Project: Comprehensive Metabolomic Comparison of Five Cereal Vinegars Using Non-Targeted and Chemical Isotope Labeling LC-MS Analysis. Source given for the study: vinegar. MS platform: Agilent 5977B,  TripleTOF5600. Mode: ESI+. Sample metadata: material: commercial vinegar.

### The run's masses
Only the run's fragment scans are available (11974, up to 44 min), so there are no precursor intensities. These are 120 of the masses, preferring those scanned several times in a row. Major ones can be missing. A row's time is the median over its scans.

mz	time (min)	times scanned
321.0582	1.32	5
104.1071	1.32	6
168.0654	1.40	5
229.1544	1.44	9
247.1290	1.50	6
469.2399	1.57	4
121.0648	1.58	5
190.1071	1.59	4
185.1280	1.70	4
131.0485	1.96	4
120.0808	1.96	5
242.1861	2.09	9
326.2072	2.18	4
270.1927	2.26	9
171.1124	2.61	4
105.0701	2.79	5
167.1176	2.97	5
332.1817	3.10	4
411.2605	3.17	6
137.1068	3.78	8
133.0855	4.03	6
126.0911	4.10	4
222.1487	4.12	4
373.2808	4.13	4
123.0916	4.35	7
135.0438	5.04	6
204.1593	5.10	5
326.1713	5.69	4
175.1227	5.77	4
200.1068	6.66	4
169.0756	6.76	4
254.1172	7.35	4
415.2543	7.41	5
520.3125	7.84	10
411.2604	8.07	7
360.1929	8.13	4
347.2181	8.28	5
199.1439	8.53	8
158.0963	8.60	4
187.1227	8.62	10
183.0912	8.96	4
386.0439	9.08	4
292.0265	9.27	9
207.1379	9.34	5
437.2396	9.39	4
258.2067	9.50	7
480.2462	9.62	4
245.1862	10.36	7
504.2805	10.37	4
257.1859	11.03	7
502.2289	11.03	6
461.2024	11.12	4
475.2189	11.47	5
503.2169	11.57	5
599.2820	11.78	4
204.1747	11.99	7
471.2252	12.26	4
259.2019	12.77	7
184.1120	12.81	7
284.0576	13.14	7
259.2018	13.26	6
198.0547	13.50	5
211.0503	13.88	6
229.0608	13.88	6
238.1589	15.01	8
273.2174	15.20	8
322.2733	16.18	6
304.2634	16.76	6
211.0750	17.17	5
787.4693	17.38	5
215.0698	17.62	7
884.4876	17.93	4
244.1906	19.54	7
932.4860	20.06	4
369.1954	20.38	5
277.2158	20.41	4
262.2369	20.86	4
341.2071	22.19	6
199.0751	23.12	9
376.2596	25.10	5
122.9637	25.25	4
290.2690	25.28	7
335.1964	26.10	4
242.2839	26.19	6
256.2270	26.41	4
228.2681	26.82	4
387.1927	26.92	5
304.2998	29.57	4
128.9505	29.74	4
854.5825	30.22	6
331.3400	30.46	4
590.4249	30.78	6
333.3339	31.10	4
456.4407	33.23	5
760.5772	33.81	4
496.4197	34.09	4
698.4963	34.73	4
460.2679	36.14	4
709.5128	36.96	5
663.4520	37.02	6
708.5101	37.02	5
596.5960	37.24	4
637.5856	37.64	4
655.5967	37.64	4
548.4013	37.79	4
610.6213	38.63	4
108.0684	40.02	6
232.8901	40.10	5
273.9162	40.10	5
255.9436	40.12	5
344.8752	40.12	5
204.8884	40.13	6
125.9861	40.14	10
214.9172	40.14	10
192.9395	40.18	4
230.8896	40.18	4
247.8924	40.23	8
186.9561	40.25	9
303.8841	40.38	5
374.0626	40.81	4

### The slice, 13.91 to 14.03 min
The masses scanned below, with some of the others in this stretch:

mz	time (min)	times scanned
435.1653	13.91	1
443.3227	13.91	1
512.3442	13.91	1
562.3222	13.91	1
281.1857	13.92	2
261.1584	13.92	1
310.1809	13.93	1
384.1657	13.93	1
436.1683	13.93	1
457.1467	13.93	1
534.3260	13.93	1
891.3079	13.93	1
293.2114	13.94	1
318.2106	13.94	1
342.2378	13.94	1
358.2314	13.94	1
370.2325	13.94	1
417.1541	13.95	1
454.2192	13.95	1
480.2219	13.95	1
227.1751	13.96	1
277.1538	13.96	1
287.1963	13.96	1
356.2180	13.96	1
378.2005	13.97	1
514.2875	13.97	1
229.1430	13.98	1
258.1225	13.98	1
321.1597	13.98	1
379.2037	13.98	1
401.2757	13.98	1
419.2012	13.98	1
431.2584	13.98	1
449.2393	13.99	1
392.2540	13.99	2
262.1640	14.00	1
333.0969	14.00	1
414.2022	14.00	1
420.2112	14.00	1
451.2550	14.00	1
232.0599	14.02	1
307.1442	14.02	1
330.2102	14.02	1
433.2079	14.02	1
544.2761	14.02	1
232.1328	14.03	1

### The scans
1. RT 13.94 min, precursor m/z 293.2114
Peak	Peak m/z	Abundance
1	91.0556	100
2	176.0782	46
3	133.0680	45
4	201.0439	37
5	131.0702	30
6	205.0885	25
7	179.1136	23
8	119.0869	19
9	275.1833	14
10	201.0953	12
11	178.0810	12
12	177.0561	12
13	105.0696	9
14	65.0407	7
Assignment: Small ions: 119.0869 C9H11+, 105.0696 C8H9+.

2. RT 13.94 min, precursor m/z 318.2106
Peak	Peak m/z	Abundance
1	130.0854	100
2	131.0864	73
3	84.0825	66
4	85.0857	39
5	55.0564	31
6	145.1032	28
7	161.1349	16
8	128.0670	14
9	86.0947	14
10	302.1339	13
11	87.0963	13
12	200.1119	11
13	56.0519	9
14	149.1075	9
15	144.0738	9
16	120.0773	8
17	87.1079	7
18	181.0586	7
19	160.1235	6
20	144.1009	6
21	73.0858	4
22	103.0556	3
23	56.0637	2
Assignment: Ion formula probably C15H29N2O5+. What was isolated is the M+1 isotope of that ion.

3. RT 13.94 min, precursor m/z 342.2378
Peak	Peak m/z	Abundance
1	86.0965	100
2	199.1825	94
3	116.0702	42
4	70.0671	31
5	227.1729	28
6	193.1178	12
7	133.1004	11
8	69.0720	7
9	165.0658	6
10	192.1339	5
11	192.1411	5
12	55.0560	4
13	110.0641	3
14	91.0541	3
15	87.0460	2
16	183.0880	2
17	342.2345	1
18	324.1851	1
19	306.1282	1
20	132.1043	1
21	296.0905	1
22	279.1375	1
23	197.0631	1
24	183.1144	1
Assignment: Small ions: 116.0702 C5H10NO2+, 86.0965 C5H12N+. Commonly read as 86.0965 (leucine or isoleucine immonium), though other structures fit.

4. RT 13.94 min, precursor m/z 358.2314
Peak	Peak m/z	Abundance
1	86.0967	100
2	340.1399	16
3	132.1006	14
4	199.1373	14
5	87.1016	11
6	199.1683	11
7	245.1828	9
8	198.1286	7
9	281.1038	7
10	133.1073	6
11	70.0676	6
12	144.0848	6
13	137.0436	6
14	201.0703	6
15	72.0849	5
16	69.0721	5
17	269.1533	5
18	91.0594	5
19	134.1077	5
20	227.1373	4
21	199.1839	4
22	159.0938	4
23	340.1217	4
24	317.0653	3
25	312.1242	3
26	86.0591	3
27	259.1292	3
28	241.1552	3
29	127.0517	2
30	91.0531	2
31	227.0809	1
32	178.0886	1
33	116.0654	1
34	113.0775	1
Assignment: Ion formula probably C17H32N3O5+. This ion alone may not settle the call. (p = 0.52)

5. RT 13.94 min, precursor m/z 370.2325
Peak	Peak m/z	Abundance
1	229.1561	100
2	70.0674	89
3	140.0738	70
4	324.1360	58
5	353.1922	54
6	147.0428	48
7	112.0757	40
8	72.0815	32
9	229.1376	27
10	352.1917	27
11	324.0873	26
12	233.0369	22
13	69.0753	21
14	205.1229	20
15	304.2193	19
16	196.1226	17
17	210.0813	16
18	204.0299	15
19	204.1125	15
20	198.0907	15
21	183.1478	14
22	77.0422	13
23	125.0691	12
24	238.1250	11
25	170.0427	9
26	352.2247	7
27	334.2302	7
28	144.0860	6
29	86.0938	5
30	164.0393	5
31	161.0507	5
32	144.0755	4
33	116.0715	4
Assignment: Ion formula probably C18H32N3O5+.

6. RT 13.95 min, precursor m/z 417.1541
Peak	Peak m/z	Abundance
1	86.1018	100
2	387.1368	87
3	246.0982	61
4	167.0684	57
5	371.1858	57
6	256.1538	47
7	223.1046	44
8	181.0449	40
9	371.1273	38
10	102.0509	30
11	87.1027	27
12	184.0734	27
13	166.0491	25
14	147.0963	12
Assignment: Ion formula C22H25O8+; adduct and structure open. This ion alone may not settle the call.

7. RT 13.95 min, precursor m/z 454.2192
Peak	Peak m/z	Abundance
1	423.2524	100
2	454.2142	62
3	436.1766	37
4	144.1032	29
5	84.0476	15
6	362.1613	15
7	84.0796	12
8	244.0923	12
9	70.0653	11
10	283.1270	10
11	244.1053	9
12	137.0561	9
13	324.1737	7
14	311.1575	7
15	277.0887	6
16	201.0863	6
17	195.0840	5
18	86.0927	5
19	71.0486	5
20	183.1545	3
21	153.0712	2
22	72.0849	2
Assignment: Small ions: 144.1032 C7H14NO2+, 70.0653 C4H8N+.

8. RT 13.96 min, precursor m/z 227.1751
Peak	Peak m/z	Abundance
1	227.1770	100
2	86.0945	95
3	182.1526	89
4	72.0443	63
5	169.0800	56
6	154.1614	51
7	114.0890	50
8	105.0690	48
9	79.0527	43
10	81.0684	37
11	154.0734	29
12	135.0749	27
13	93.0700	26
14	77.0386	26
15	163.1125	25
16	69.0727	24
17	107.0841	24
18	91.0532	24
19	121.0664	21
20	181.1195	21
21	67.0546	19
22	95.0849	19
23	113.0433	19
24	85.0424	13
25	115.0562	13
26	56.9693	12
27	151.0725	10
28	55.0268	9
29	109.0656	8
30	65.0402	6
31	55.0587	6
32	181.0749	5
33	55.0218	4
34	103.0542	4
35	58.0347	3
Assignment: Ion formula probably C12H23N2O2+. This spectrum alone may not be enough to confirm it.

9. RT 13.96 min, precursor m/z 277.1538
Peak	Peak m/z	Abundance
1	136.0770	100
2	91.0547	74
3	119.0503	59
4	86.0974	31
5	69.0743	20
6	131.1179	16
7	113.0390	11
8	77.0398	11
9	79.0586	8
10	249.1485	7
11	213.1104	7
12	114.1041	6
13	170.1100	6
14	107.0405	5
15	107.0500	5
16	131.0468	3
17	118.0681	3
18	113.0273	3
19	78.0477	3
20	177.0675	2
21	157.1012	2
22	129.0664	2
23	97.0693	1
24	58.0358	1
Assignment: Fragments: 136.0770 C8H10NO+, 119.0503 C8H7O+, 91.0547 C7H7+. Likely formula C15H20N2O3 ([M+H]+, ion C15H21N2O3+). (p = 0.78).
Possible structures (probability): Cyclo(Tyr-Leu), CC(C)CC1NC(=O)C(Cc2ccc(O)cc2)NC1=O as [M+H]+ 9% | H-Tyr-Ile-OH, CCC(C)C(NC(=O)C(N)Cc1ccc(O)cc1)C(=O)O as [M+H-H2O]+ 4% | CCC(C)C1NC(=O)C(Cc2ccc(O)cc2)NC1=O as [M+H]+ 4% | not listed 83%

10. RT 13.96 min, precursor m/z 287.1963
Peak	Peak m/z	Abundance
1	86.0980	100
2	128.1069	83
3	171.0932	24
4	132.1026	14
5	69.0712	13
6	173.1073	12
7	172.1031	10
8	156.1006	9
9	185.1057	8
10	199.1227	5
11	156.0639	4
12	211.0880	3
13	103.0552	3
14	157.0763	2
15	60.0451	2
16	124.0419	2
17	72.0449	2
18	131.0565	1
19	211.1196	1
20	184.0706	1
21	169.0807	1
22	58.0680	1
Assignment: Small ions: 132.1026 C6H14NO2+.

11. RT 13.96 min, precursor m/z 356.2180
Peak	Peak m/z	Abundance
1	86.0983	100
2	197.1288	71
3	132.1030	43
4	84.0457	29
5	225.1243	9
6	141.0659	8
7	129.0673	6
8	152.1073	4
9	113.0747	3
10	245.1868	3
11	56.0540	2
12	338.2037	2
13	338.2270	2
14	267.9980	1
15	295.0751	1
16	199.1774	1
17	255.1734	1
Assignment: Ion formula C17H30N3O5+; adduct and structure open. (p = 1.00)

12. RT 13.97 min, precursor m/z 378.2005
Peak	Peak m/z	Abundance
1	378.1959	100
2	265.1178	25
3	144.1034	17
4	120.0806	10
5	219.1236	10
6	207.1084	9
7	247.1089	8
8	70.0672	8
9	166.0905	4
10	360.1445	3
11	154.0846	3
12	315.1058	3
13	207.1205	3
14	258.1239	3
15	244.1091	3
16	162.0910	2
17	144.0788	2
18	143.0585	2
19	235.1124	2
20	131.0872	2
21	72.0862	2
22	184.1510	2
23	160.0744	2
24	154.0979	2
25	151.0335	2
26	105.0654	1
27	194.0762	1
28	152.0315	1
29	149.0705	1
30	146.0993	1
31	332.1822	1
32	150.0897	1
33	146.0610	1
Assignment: Small ions: 120.0806 C8H10N+, 105.0654 C3H9N2O2+. Commonly read as 120.0806 (phenylalanine immonium), though other structures fit.

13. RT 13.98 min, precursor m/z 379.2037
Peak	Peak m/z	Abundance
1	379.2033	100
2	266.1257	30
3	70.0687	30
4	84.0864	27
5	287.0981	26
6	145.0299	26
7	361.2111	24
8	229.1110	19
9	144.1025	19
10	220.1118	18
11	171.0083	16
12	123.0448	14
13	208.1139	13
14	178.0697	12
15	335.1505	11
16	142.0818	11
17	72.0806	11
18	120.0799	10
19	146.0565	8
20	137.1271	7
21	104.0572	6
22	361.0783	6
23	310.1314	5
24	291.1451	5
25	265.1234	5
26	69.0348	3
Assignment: Small ions: 144.1025 C7H14NO2+, 123.0448 C7H7O2+, 72.0806 C4H10N+.

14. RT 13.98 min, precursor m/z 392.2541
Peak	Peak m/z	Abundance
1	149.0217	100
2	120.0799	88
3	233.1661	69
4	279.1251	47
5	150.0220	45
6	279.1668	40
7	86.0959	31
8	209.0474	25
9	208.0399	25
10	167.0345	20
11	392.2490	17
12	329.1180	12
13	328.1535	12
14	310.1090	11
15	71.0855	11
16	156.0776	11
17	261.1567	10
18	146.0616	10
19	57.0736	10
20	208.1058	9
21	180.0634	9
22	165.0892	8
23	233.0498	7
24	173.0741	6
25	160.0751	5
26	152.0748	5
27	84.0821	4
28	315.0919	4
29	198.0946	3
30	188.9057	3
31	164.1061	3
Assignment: Likely formula C21H33N3O4 ([M+H]+, ion C21H34N3O4+). (p = 0.92).
Possible structures for C21H33N3O4 [M+H]+ (probability): Phe-Leu-Ile, CCC(C)C(NC(=O)C(CC(C)C)NC(=O)C(N)Cc1ccccc1)C(=O)O 4% | Phe-Ile-Leu, CCC(C)C(NC(=O)C(N)Cc1ccccc1)C(=O)NC(CC(C)C)C(=O)O 4% | Ile-Phe-Ile, CCC(C)C(N)C(=O)NC(Cc1ccccc1)C(=O)NC(C(=O)O)C(C)CC 4% | Leu-Phe-Leu, CC(C)CC(N)C(=O)NC(Cc1ccccc1)C(=O)NC(CC(C)C)C(=O)O 4% | not listed 84%

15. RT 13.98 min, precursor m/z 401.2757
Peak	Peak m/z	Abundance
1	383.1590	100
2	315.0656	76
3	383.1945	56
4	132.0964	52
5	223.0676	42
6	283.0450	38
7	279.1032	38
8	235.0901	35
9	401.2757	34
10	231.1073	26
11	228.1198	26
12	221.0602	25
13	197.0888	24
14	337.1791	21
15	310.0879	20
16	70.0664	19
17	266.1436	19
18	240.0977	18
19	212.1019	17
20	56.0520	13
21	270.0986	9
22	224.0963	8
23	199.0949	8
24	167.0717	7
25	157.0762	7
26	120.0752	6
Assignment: Small ions: 157.0762 C10H9N2+, 70.0664 C4H8N+. Commonly read as 70.0664 (proline immonium), though other structures fit.

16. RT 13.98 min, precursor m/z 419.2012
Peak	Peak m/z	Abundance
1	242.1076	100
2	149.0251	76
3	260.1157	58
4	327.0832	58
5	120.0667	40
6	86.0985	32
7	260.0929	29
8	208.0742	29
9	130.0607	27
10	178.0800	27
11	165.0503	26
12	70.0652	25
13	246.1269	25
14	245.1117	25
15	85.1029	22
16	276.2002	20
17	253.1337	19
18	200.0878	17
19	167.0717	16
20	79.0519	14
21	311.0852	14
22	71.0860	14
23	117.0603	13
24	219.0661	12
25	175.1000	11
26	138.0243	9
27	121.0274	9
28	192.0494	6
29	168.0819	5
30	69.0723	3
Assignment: Small ions: 71.0860 C5H11+, 70.0652 C4H8N+. Commonly read as 70.0652 (proline immonium), though other structures fit.

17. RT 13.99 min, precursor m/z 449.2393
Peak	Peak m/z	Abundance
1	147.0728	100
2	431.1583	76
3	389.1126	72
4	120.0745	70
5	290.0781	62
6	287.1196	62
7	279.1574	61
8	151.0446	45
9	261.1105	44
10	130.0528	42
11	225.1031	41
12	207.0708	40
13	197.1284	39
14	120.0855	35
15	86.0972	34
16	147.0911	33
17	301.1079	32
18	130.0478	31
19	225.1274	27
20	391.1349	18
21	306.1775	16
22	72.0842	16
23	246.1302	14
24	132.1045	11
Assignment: Ion formula probably C22H33N4O6+. This spectrum alone may not be enough to confirm it. (p = 0.54)

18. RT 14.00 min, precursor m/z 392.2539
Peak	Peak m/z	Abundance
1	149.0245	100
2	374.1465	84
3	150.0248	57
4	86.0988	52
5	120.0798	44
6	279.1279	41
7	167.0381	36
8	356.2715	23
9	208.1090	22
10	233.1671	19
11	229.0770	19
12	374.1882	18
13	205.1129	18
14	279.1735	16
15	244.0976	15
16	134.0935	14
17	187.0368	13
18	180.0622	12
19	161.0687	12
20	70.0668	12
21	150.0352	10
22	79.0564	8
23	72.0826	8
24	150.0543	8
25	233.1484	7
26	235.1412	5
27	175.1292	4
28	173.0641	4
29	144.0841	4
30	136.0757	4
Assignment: Ion formula C21H34N3O4+; adduct and structure open. This scan alone may not settle the call.

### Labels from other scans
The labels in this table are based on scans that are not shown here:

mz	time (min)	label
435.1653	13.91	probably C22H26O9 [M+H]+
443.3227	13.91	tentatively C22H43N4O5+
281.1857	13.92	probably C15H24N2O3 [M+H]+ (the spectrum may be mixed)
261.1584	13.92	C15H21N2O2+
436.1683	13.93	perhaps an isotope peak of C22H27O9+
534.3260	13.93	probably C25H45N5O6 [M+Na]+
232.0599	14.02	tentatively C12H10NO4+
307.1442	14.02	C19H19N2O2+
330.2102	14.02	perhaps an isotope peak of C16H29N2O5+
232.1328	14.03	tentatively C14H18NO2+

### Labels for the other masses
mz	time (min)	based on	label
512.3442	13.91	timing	probably [M+H]+ of the molecule that gives 534.3260 (C25H45N5O6)
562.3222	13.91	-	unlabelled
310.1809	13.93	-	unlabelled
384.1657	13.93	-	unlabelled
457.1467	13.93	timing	probably [M+Na]+ of the molecule that gives 435.1653 (C22H26O9)
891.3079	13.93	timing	probably [2M+Na]+ of the molecule that gives 435.1653 (C22H26O9)
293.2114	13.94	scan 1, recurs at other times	unlabelled (perhaps background, or a peak's tail)
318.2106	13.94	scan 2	perhaps an isotope peak of C15H29N2O5+
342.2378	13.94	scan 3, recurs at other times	unlabelled (perhaps background, or a peak's tail)
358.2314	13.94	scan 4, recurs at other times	tentatively C17H32N3O5+ (perhaps background, or a peak's tail)
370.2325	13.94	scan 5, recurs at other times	tentatively C18H32N3O5+ (perhaps background, or a peak's tail)
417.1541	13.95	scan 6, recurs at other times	probably C22H25O8+ (perhaps background, or a peak's tail)
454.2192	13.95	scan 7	unlabelled
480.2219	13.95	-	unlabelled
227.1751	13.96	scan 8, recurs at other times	tentatively C12H23N2O2+ (perhaps background, or a peak's tail)
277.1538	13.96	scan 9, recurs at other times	probably C15H20N2O3 [M+H]+ (perhaps background, or a peak's tail)
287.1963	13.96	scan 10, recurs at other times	unlabelled (perhaps background, or a peak's tail)
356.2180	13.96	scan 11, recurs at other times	C17H30N3O5+ (perhaps background, or a peak's tail)
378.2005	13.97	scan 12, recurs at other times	unlabelled (perhaps background, or a peak's tail)
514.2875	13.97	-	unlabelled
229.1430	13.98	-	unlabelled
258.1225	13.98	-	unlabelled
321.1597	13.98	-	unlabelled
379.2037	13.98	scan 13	unlabelled
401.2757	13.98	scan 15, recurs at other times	unlabelled (perhaps background, or a peak's tail)
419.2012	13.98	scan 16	unlabelled
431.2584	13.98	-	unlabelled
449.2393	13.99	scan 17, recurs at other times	tentatively C22H33N4O6+ (perhaps background, or a peak's tail)
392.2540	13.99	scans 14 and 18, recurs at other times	probably C21H33N3O4 [M+H]+ (perhaps background, or a peak's tail)
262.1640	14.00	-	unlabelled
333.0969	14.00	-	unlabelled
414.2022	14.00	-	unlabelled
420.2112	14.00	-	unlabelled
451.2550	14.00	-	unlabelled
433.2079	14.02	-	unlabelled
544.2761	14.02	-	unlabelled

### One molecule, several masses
- At 13.91 min, 3 masses probably come from one molecule, C22H26O9: 435.1653 [M+H]+, 457.1467 [M+Na]+ and 891.3079 [2M+Na]+.
- At 13.93 min, 2 masses probably come from one molecule, C25H45N5O6: 534.3260 [M+Na]+ and 512.3442 [M+H]+.